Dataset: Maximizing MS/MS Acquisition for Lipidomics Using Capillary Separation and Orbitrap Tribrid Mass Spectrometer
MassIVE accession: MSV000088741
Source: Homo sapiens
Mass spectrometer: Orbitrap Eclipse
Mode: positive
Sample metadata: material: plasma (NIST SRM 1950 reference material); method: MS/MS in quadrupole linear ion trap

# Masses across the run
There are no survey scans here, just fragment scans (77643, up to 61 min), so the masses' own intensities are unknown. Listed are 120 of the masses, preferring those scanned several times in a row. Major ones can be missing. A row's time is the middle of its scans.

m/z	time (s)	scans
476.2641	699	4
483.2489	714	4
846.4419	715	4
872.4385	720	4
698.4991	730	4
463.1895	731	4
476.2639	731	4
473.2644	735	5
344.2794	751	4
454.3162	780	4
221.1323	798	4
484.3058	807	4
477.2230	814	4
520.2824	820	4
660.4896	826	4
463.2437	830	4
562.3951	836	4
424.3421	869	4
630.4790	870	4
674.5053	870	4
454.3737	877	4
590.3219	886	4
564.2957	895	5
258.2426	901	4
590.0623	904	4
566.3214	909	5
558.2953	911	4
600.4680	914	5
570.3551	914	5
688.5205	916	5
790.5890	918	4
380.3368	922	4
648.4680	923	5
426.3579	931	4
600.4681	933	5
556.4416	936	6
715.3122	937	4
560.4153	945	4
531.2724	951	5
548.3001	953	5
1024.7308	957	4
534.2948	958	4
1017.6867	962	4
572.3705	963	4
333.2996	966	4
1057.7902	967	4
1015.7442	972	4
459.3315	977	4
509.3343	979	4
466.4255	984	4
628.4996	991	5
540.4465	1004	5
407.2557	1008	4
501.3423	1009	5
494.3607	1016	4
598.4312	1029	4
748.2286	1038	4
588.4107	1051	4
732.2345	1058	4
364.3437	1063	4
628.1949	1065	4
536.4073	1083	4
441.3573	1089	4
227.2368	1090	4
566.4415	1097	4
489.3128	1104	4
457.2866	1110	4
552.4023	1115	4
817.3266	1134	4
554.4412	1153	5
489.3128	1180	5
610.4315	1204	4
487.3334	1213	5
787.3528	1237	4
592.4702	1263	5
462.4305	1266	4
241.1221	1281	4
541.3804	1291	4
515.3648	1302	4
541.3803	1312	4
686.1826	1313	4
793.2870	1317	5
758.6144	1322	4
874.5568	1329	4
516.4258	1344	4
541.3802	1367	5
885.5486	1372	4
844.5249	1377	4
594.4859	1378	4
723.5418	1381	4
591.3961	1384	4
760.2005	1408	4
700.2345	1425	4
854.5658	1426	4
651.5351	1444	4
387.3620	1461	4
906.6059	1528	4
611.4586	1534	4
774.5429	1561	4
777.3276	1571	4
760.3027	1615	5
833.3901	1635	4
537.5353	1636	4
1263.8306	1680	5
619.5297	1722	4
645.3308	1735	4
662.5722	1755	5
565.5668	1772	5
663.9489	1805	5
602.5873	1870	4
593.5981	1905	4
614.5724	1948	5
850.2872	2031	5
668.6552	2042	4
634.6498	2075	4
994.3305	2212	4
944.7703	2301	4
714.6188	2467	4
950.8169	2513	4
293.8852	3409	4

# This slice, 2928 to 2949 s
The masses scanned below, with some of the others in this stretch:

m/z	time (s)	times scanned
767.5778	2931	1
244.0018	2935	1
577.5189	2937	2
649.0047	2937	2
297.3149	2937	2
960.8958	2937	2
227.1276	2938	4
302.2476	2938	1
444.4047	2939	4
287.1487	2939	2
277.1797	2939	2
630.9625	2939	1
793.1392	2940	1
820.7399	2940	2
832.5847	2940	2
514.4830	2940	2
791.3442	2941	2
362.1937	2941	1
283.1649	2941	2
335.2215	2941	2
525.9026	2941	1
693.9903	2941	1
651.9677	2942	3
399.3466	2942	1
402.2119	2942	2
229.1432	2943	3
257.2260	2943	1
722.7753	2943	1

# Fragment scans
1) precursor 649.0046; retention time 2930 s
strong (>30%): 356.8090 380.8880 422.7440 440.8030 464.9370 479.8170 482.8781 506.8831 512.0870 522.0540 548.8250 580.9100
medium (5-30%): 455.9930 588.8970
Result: Reads as inorganic or metal-containing ion.

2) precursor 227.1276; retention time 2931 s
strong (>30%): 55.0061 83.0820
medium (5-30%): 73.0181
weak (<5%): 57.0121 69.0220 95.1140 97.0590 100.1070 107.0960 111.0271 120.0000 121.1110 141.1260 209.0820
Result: The ion is C12H19O4+. A better scan would help confirm this. Much of the strong signal is not assigned to this ion.

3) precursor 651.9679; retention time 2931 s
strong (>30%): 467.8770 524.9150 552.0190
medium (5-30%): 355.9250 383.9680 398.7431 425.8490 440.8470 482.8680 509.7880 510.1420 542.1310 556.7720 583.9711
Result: Reads as inorganic or metal-containing ion.

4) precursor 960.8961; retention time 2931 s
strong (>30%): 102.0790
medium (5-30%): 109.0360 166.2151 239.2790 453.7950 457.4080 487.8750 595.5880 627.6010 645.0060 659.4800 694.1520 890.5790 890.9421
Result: Tentative composition C61H118NO6+. Much of the strong signal is not assigned to this ion.

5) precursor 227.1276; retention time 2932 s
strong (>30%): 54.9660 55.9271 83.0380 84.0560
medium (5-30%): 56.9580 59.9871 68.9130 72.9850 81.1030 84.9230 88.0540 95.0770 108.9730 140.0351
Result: The ion is C12H19O4+. A better scan would help confirm this. Much of the strong signal is not assigned to this ion.

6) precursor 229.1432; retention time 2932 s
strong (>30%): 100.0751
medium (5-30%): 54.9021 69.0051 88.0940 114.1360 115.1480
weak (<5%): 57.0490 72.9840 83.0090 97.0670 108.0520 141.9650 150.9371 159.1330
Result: Tentative composition C12H21O4+. This ion alone may not settle the call. Much of the strong signal is not assigned to this ion.

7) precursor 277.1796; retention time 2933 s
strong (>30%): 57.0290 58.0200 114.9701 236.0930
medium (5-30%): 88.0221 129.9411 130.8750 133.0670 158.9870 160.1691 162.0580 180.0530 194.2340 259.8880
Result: Tentative composition C17H25O3+. This ion alone may not settle the call. Much of the strong signal is not assigned to this ion.

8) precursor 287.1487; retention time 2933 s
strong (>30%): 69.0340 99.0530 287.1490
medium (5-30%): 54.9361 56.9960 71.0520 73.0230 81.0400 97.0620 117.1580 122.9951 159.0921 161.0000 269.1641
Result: No confident formula. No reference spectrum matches.

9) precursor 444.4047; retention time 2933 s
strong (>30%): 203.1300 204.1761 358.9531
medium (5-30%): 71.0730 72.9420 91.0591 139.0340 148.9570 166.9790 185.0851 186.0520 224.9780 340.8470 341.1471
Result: Tentative composition C26H54NO4+. Much of the strong signal is not assigned to this ion.

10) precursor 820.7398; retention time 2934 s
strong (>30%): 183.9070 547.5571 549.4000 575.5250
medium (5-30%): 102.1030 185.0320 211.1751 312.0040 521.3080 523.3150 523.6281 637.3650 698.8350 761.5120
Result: Tentative composition C51H98NO6+. Much of the strong signal is not assigned to this ion.

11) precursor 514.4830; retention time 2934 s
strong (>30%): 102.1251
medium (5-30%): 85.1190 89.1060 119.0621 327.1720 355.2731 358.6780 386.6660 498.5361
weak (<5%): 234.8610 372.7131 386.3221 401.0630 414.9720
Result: Tentative composition C31H64NO4+. A better scan would help confirm this. Much of the strong signal is not assigned to this ion.

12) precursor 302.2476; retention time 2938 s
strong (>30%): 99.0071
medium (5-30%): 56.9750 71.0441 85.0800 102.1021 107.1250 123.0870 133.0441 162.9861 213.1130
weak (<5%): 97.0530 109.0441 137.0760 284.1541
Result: No confident formula. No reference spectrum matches.

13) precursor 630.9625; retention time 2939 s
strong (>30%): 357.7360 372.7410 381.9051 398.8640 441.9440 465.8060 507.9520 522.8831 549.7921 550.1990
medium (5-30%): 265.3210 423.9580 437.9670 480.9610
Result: Reads as inorganic or metal-containing ion.

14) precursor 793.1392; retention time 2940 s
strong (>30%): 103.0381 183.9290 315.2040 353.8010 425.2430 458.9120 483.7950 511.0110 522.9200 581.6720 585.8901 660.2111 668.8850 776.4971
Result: No confident formula. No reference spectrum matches.

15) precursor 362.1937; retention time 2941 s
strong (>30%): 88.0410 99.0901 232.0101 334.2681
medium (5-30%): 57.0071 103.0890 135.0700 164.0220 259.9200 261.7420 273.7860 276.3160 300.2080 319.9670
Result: Tentative composition C18H29NNaO5+. This ion alone may not settle the call.

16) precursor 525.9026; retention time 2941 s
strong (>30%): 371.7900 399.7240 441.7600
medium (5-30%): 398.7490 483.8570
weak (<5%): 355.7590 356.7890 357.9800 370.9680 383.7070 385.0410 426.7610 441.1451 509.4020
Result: Reads as inorganic or metal-containing ion.

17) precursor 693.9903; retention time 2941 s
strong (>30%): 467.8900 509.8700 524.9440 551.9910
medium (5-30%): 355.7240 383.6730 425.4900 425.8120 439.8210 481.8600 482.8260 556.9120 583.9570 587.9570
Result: Reads as inorganic or metal-containing ion.

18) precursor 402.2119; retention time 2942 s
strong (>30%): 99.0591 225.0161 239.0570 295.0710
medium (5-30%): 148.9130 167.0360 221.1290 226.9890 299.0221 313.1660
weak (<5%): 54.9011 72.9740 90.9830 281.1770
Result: Reads as siloxane background ion. A better scan would help confirm this.

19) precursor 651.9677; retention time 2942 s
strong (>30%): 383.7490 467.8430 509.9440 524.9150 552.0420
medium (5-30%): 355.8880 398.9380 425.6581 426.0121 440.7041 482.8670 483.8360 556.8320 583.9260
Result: Reads as inorganic or metal-containing ion.

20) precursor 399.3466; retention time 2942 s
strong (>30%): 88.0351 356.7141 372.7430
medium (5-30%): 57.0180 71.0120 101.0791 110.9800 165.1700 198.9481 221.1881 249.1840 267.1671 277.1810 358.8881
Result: Tentative composition C24H47O4+. Much of the strong signal is not assigned to this ion.

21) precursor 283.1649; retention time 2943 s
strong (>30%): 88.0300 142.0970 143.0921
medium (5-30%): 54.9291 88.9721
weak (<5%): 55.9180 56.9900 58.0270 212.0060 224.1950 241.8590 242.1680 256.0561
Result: Tentative composition C14H23N2O4+. A better scan would help confirm this. Much of the strong signal is not assigned to this ion.

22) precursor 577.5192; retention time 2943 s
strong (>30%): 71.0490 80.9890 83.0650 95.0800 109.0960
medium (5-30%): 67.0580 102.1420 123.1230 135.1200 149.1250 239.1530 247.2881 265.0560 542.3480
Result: No confident formula. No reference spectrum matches.

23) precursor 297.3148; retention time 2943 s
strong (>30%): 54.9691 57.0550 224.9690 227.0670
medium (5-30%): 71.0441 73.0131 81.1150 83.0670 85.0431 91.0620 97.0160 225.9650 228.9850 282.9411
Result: No confident formula. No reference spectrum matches.

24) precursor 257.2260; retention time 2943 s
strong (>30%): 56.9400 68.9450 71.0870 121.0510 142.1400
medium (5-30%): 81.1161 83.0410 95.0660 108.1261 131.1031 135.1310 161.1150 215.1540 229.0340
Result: No confident formula. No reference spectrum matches.

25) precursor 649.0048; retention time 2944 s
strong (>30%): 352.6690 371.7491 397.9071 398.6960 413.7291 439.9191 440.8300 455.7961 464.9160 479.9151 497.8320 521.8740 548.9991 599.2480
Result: Reads as inorganic or metal-containing ion.

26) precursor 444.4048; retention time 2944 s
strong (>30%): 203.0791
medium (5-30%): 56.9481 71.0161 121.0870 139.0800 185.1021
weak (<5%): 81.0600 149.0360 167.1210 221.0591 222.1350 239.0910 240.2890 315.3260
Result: Tentative composition C26H54NO4+. Much of the strong signal is not assigned to this ion.

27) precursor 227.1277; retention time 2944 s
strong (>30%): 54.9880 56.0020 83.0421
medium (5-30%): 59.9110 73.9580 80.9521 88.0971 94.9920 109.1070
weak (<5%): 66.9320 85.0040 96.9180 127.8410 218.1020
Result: The ion is C12H19O4+. A better scan would help confirm this. Much of the strong signal is not assigned to this ion.

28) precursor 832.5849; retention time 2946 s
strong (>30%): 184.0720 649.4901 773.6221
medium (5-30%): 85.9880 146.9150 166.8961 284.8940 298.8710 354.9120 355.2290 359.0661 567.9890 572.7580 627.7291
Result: Fragments: 359.0661 C18H16O6P+, 184.0720 C5H15NO4P+, 85.9880 C2NO3+. phosphatidylcholine; PC 40:7; C48H82NO8P; [M+H]+.

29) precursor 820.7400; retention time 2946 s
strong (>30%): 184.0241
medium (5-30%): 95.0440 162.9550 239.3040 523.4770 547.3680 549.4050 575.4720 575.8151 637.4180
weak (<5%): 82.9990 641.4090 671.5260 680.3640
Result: Tentative composition C51H98NO6+.

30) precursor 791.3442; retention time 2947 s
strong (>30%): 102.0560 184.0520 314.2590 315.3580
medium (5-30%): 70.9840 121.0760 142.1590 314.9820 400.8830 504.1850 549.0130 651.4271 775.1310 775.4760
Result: No confident formula. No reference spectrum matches.

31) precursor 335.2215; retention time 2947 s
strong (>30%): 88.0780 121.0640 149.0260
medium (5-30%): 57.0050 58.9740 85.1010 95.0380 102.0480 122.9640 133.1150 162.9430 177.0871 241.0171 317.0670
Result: Tentative composition C20H31O4+.

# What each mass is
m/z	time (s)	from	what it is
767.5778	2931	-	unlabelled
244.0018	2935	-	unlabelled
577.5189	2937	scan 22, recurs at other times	unlabelled (perhaps background, or a peak's tail)
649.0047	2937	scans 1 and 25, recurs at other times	probably an inorganic or metal-containing ion (perhaps background, or a peak's tail)
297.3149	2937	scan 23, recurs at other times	unlabelled (perhaps background, or a peak's tail)
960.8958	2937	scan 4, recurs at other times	tentatively C61H118NO6+ (the spectrum may be mixed) (perhaps background, or a peak's tail)
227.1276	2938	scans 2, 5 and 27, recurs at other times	probably C12H19O4+ (the spectrum may be mixed) (perhaps background, or a peak's tail)
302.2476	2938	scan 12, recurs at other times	unlabelled (perhaps background, or a peak's tail)
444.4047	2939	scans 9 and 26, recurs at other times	tentatively C26H54NO4+ (the spectrum may be mixed) (perhaps background, or a peak's tail)
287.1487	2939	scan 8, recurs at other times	unlabelled (perhaps background, or a peak's tail)
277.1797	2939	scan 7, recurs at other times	tentatively C17H25O3+ (the spectrum may be mixed) (perhaps background, or a peak's tail)
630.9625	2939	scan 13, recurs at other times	probably an inorganic or metal-containing ion (perhaps background, or a peak's tail)
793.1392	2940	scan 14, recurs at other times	unlabelled (perhaps background, or a peak's tail)
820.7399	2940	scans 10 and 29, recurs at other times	tentatively C51H98NO6+ (the spectrum may be mixed) (perhaps background, or a peak's tail)
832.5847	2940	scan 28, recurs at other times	PC 40:7, C48H82NO8P [M+H]+ (perhaps background, or a peak's tail)
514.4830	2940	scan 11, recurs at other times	tentatively C31H64NO4+ (the spectrum may be mixed) (perhaps background, or a peak's tail)
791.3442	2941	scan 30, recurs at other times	unlabelled (perhaps background, or a peak's tail)
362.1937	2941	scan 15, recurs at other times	tentatively C18H29NNaO5+ (perhaps background, or a peak's tail)
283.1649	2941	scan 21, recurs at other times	tentatively C14H23N2O4+ (the spectrum may be mixed) (perhaps background, or a peak's tail)
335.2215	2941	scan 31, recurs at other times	tentatively C20H31O4+ (perhaps background, or a peak's tail)
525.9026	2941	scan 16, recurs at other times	probably an inorganic or metal-containing ion (perhaps background, or a peak's tail)
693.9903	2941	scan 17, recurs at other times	probably an inorganic or metal-containing ion (perhaps background, or a peak's tail)
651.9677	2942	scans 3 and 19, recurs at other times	probably an inorganic or metal-containing ion (perhaps background, or a peak's tail)
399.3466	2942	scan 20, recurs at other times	tentatively C24H47O4+ (the spectrum may be mixed) (perhaps background, or a peak's tail)
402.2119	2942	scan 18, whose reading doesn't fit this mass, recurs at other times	unlabelled (perhaps background, or a peak's tail)
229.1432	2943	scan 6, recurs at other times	tentatively C12H21O4+ (the spectrum may be mixed) (perhaps background, or a peak's tail)
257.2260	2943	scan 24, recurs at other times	unlabelled (perhaps background, or a peak's tail)
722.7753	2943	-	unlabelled